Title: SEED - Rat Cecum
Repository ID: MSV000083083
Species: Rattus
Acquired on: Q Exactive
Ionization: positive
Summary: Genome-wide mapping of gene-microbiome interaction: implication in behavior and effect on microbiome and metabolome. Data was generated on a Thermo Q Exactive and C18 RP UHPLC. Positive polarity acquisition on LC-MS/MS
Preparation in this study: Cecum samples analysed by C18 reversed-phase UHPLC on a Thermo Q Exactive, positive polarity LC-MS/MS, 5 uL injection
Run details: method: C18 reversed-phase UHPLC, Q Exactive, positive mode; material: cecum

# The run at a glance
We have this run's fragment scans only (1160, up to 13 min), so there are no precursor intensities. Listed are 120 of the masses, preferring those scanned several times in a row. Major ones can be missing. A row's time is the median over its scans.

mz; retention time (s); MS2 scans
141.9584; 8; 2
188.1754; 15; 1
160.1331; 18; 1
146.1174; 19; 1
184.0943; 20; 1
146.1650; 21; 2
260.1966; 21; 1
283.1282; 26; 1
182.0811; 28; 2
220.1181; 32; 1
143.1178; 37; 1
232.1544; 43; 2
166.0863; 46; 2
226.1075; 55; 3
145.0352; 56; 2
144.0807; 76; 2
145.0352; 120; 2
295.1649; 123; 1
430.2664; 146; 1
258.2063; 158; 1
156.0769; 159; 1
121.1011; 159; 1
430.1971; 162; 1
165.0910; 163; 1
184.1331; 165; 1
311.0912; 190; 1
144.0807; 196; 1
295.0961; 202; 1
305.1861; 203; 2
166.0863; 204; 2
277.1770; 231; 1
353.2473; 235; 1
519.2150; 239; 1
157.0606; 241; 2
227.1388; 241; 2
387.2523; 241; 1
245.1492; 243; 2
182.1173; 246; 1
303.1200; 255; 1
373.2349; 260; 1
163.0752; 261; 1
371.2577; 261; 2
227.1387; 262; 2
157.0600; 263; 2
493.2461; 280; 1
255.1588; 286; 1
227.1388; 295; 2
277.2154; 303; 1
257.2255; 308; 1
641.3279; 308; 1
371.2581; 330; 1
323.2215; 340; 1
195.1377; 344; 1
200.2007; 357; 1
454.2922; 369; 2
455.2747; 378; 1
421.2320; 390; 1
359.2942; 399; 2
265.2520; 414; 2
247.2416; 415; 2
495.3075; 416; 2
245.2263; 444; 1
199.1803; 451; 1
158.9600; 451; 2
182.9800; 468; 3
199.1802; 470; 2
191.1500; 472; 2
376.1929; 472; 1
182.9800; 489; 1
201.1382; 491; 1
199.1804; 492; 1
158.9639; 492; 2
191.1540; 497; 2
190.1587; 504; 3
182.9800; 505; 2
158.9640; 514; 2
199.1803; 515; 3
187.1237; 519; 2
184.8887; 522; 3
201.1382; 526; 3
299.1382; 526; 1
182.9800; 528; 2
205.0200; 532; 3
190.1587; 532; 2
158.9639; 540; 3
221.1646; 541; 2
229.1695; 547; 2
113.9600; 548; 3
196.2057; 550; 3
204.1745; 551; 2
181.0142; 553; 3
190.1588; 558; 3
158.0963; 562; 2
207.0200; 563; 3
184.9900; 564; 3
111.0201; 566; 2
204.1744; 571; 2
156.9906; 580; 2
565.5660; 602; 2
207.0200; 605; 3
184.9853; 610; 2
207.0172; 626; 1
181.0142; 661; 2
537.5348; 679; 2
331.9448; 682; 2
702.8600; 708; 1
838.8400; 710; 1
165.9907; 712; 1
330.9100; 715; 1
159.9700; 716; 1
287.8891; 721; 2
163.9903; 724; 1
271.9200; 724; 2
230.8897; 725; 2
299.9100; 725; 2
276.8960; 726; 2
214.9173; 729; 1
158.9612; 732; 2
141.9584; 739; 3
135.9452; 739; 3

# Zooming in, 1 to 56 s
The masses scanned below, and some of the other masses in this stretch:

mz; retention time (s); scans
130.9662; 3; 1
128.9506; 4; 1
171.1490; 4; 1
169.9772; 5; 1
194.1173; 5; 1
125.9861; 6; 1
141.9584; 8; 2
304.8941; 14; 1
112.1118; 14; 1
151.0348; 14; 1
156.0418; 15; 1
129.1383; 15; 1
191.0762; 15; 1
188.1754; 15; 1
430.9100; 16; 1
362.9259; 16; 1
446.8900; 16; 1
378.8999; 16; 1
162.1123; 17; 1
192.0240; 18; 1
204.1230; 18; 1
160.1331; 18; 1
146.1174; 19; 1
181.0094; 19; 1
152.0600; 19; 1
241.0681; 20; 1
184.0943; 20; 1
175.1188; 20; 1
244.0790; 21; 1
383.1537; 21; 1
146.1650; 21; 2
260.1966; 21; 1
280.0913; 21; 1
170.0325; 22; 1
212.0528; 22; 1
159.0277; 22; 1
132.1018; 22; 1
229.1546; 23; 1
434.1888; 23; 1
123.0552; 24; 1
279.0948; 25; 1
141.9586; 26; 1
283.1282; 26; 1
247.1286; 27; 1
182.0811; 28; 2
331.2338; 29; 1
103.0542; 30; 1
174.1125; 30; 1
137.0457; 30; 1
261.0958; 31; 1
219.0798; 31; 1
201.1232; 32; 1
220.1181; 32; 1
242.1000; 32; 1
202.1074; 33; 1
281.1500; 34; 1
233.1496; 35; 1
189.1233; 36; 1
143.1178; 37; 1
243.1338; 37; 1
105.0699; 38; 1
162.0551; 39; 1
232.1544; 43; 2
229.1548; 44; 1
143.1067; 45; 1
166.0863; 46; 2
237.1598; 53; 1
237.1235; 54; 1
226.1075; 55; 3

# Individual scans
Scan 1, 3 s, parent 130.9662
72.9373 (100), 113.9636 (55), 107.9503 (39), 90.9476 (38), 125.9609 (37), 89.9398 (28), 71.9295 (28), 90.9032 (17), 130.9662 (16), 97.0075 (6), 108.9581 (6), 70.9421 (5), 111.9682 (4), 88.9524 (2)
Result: Likely inorganic or metal-containing ion.

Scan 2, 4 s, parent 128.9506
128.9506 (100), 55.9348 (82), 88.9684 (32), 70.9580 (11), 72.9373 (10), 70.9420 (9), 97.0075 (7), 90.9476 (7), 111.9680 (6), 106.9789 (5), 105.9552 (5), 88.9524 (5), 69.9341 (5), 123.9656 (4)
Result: Likely inorganic or metal-containing ion.

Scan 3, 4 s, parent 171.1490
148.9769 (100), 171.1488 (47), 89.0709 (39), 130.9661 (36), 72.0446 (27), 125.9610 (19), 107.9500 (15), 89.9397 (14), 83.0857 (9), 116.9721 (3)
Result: Tentative composition C9H19N2O+. Much of the strong signal is not assigned to this ion.

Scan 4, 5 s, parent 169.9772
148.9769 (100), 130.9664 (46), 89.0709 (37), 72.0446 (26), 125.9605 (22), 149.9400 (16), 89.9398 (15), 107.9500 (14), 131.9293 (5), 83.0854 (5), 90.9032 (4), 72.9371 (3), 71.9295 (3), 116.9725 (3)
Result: Likely inorganic or metal-containing ion.

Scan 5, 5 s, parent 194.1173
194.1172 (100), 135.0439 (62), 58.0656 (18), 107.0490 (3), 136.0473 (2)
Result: Tentatively (4-carboxyphenyl)methyl-trimethylazanium, C[N+](C)(C)Cc1ccc(C(=O)O)cc1 (C11H16NO2, [M]+).
Annotated peaks: m/z 58.0656 C3H8N+; m/z 107.0490 C7H7O+ loss of C4H9NO; m/z 135.0439 C8H7O2+ loss of C3H9N; m/z 194.1172 C11H16NO2+ precursor
Candidates for C11H16NO2 [M]+, with the chance of each: (4-carboxyphenyl)methyl-trimethylazanium, C[N+](C)(C)Cc1ccc(C(=O)O)cc1 0.58; (3-carboxyphenyl)methyl-trimethylazanium, C[N+](C)(C)Cc1cccc(C(=O)O)c1 0.06; other 0.36

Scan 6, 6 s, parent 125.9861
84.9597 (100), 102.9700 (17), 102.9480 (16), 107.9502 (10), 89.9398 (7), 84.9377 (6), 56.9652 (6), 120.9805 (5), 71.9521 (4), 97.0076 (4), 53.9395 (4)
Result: Likely inorganic or metal-containing ion.

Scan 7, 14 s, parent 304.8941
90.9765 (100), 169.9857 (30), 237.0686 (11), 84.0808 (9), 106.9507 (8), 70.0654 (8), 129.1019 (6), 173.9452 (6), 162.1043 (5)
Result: Likely inorganic or metal-containing ion. This scan alone may not settle the call.

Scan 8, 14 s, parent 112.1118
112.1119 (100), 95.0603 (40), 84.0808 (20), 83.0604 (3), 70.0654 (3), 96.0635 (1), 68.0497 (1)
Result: Composition C7H14N+; not identified further. May be an in-source fragment.

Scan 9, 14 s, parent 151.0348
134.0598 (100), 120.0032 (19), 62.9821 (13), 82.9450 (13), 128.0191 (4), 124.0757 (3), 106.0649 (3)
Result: Likely magnesium adduct ion: MgC5H7N2O2+. This scan alone may not settle the call.

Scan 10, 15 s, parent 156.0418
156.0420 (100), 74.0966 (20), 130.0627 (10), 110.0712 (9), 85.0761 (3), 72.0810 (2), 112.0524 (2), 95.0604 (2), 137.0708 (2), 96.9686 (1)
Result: Likely inorganic or metal-containing ion. This scan alone may not settle the call.

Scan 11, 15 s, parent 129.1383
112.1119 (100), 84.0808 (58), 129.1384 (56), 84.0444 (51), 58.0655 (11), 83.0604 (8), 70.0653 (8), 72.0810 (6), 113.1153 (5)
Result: C7H17N2+; most likely C7H16N2 as [M+H]+. No structure assigned.
Annotated peaks: m/z 58.0655 C3H8N+ loss of C4H9N; m/z 70.0653 C4H8N+ loss of C3H9N; m/z 72.0810 C4H10N+ loss of C3H7N; m/z 84.0808 C5H10N+ loss of C2H7N; m/z 112.1119 C7H14N+ loss of NH3; m/z 129.1384 C7H17N2+ precursor
Candidates for C7H16N2 [M+H]+, with the chance of each: 3-pyrrolidin-1-ylpropan-1-amine, NCCCN1CCCC1 0.28; 3-(butylideneamino)propan-1-amine, CCCC=NCCCN 0.04; other 0.68

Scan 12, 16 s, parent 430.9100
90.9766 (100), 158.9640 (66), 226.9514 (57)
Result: Likely salt cluster ion.

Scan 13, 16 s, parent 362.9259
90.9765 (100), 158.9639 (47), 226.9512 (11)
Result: Likely salt cluster ion.

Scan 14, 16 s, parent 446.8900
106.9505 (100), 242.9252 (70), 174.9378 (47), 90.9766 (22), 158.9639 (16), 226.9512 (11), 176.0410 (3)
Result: Likely inorganic or metal-containing ion.

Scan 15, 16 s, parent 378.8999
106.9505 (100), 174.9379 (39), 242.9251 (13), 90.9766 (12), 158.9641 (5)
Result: Likely inorganic or metal-containing ion.

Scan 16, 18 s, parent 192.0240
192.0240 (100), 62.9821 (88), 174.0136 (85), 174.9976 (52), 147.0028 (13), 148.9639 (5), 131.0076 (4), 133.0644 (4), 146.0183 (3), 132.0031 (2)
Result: Precursor loses NH3 to 174.9976, H2O to 174.0136, CH3NO to 147.0028, C5H7NO3 to 62.9821.

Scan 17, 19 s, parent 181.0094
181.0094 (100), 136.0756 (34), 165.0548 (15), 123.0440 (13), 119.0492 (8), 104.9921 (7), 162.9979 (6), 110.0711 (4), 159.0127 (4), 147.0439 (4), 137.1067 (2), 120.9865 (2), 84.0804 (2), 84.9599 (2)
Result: Precursor loses H2O to 162.9979.

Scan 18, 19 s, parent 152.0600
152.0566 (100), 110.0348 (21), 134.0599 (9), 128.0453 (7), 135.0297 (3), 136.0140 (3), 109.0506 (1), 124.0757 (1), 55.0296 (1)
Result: No confident match or formula.

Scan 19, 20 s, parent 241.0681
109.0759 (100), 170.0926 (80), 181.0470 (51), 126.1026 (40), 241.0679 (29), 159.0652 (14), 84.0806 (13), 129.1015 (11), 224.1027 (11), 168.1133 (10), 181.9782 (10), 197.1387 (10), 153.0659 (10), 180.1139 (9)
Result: Precursor loses C2H4O2 to 181.0470. Small ions: 170.0926 C7H12N3O2+, 159.0652 C7H11O4+, 109.0759 C6H9N2+.

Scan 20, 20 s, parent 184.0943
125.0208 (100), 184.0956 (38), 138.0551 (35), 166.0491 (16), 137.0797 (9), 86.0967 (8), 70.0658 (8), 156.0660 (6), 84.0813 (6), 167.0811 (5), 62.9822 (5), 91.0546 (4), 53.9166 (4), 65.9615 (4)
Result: Tentatively Carnitine, C[N+](C)(C)CC(O)CC(=O)O (C7H15NO3, [M+Na]+).
Annotated peaks: m/z 70.0658 C4H8N+; m/z 84.0813 C5H10N+; m/z 86.0967 C5H12N+ loss of C2H3NaO3; m/z 91.0546 C7H7+; m/z 125.0208 C4H6NaO3+ loss of C3H9N; m/z 184.0956 C7H15NNaO3+ precursor
Candidates for C7H16NO3 [M+Na]+, with the chance of each: Carnitine, C[N+](C)(C)CC(O)CC(=O)O 0.56; other 0.44

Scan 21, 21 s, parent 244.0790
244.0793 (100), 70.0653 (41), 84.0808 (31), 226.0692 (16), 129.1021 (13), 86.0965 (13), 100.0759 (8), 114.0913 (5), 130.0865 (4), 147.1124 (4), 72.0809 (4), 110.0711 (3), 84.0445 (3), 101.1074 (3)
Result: C8H15NNaO6+; most likely C8H15NO6 as [M+Na]+. No structure assigned. Class: Organooxygen compounds. This scan alone may not settle the call.
Annotated peaks: m/z 70.0653 C4H8N+; m/z 72.0809 C4H10N+; m/z 84.0445 C4H6NO+; m/z 84.0808 C5H10N+; m/z 86.0965 C5H12N+; m/z 100.0759 C5H10NO+; m/z 114.0913 C6H12NO+; m/z 130.0865 C6H12NO2+; m/z 226.0692 C8H13NNaO5+ loss of H2O; m/z 244.0793 C8H15NNaO6+ precursor
Candidates for C8H15NO6 [M+Na]+, with the chance of each: N-Acetyl-D-Mannosamine, CC(=O)NC(C=O)C(O)C(O)C(O)CO 0.13; N-acetylglucosamine, CC(=O)NC1C(O)OC(CO)C(O)C1O 0.06; other 0.81

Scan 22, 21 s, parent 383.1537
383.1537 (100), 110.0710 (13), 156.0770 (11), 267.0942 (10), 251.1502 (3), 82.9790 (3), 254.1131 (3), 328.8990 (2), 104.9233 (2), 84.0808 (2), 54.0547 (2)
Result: Small ions: 156.0770 C6H10N3O2+, 110.0710 C5H8N3+, 84.0808 C5H10N+. Often a marker: 110.0710 (histidine immonium), 84.0808 (lysine or pipecolate immonium); isomers are possible. Formula candidates: C20H23N4O2S+, score 0.40.

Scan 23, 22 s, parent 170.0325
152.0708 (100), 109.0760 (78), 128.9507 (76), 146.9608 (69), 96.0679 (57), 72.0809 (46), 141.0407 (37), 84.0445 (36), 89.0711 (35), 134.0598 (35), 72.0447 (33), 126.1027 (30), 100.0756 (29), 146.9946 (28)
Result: Likely inorganic or metal-containing ion. This scan alone may not settle the call.

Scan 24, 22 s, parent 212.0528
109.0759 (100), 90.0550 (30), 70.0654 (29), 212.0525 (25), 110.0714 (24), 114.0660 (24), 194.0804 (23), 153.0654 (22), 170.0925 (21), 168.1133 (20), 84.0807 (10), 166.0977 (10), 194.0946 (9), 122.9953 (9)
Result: Small ions: 90.0550 C3H8NO2+, 84.0807 C5H10N+, 70.0654 C4H8N+. Often a marker: 70.0654 (proline immonium); isomers are possible.

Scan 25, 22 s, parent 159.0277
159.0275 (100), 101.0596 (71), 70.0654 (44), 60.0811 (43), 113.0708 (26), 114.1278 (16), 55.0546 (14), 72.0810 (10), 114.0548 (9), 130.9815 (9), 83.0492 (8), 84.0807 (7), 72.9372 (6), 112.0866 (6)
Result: Tentative composition C5H4N4NaO+. May be an in-source fragment. Much of the strong signal is not assigned to this ion.

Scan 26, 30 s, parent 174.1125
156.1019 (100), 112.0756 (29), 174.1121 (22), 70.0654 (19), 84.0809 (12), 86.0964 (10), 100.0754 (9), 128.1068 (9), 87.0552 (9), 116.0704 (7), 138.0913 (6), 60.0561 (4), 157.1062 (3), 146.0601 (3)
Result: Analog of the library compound (CCNC(C(=O)O)C(C)O); mass difference +26.0157, +C2H2. Formula C8H15NO3, [M+H]+. The link is tentative.
Annotated peaks: m/z 84.0809 C5H10N+ loss of C3H6O3; m/z 86.0964 C5H12N+ loss of C3H4O3; m/z 100.0754 C5H10NO+ loss of C3H6O2; m/z 112.0756 C6H10NO+ loss of C2H6O2; m/z 128.1068 C7H14NO+ loss of CH2O2; m/z 138.0913 C8H12NO+ loss of 2 H2O; m/z 156.1019 C8H14NO2+ loss of H2O; m/z 174.1121 C8H16NO3+ precursor

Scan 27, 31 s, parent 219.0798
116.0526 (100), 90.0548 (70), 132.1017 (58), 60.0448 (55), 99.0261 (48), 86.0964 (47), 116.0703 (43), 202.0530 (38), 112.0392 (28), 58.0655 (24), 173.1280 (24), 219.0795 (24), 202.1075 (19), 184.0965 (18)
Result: C8H15N2O3S+; most likely C8H14N2O3S as [M+H]+. No structure assigned. Class: Carboxylic acids and derivatives.
Annotated peaks: m/z 58.0655 C3H8N+; m/z 60.0448 C2H6NO+; m/z 86.0964 C5H12N+; m/z 90.0548 C3H8NO2+; m/z 99.0261 C5H7S+; m/z 112.0392 C5H6NO2+; m/z 116.0526 C5H10NS+; m/z 116.0703 C5H10NO2+; m/z 132.1017 C6H14NO2+ loss of C2HNOS; m/z 202.0530 C8H12NO3S+ loss of NH3; m/z 219.0795 C8H15N2O3S+ precursor

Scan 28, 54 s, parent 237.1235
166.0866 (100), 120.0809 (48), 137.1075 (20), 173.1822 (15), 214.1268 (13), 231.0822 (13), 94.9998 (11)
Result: C12H17N2O3+; most likely C12H16N2O3 as [M+H]+. No structure assigned.
Annotated peaks: m/z 94.9998 C4HNO2+•; m/z 120.0809 C8H10N+; m/z 137.1075 C8H13N2+; m/z 166.0866 C9H12NO2+ loss of C3H5NO

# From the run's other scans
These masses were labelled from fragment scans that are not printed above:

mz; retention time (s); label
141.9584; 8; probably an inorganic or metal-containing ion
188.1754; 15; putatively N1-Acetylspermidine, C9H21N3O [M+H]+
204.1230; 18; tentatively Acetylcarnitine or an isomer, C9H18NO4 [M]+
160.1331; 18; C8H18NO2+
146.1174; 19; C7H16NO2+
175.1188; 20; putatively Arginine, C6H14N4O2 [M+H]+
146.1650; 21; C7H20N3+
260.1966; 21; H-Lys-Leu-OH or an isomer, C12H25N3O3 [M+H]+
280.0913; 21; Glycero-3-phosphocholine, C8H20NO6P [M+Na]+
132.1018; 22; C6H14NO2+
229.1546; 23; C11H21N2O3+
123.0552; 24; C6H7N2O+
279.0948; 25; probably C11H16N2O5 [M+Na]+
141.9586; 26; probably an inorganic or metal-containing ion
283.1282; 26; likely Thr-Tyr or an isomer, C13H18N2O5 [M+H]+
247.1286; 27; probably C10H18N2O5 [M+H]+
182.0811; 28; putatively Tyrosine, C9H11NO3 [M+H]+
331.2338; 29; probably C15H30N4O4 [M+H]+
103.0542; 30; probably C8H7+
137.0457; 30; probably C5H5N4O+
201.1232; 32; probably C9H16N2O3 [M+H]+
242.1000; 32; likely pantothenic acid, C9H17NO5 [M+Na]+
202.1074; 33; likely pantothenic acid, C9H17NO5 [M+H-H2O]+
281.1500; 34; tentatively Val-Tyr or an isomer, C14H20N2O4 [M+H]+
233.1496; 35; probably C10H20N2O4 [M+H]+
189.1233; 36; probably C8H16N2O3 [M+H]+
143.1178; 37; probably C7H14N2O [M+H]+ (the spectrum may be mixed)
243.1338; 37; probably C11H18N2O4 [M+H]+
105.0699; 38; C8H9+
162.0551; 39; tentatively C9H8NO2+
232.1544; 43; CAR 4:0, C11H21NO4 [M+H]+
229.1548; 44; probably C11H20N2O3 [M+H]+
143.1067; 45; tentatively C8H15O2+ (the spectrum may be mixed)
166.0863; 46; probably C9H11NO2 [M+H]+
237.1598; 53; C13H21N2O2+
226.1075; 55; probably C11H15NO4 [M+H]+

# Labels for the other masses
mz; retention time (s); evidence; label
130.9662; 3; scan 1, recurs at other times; probably an inorganic or metal-containing ion (perhaps background, or a peak's tail)
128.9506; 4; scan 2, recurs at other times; probably an inorganic or metal-containing ion (perhaps background, or a peak's tail)
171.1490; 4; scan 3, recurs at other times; tentatively C9H19N2O+ (the spectrum may be mixed) (perhaps background, or a peak's tail)
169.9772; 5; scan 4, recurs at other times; probably an inorganic or metal-containing ion (perhaps background, or a peak's tail)
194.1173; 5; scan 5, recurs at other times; tentatively (4-carboxyphenyl)methyl-trimethylazanium, C11H16NO2 [M]+, usually a lab contaminant (perhaps background, or a peak's tail)
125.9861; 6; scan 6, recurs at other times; probably an inorganic or metal-containing ion (perhaps background, or a peak's tail)
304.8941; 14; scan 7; probably an inorganic or metal-containing ion
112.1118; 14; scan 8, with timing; probably [M+H-NH3]+ of the molecule that gives 129.1383 (C7H16N2)
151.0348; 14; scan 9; probably a magnesium adduct ion
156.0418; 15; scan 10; probably an inorganic or metal-containing ion
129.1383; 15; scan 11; probably C7H16N2 [M+H]+
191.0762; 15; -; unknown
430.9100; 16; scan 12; probably a salt cluster ion
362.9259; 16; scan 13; probably a salt cluster ion
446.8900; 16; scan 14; probably an inorganic or metal-containing ion
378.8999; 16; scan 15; probably an inorganic or metal-containing ion
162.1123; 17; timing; probably [M+H]+ of the molecule that gives 184.0943 (tentatively Carnitine)
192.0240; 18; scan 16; unknown
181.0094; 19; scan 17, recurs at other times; unknown (perhaps background, or a peak's tail)
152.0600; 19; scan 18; unknown
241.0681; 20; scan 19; unknown
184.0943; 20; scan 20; tentatively Carnitine, C7H15NO3 [M+Na]+
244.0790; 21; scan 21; probably C8H15NO6 [M+Na]+
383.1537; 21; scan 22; unknown
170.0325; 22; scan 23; probably an inorganic or metal-containing ion
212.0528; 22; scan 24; unknown
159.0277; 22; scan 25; tentatively C5H4N4NaO+ (the spectrum may be mixed)
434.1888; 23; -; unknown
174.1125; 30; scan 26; probably C8H15NO3 [M+H]+
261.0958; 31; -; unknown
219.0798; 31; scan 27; probably C8H14N2O3S [M+H]+
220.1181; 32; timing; probably [M+H]+ of the molecule that gives 242.1000 (likely pantothenic acid)
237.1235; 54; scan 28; probably C12H16N2O3 [M+H]+

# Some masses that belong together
- At 15 s, 2 masses probably come from one molecule, C7H16N2: 129.1383 [M+H]+ and 112.1118 [M+H-NH3]+.
- At 20 s, 2 masses probably come from one molecule, tentatively Carnitine (C7H15NO3): 184.0943 [M+Na]+ and 162.1123 [M+H]+.
- At 32 s, 2 masses probably come from one molecule, likely pantothenic acid (C9H17NO5): 242.1000 [M+Na]+ and 220.1181 [M+H]+.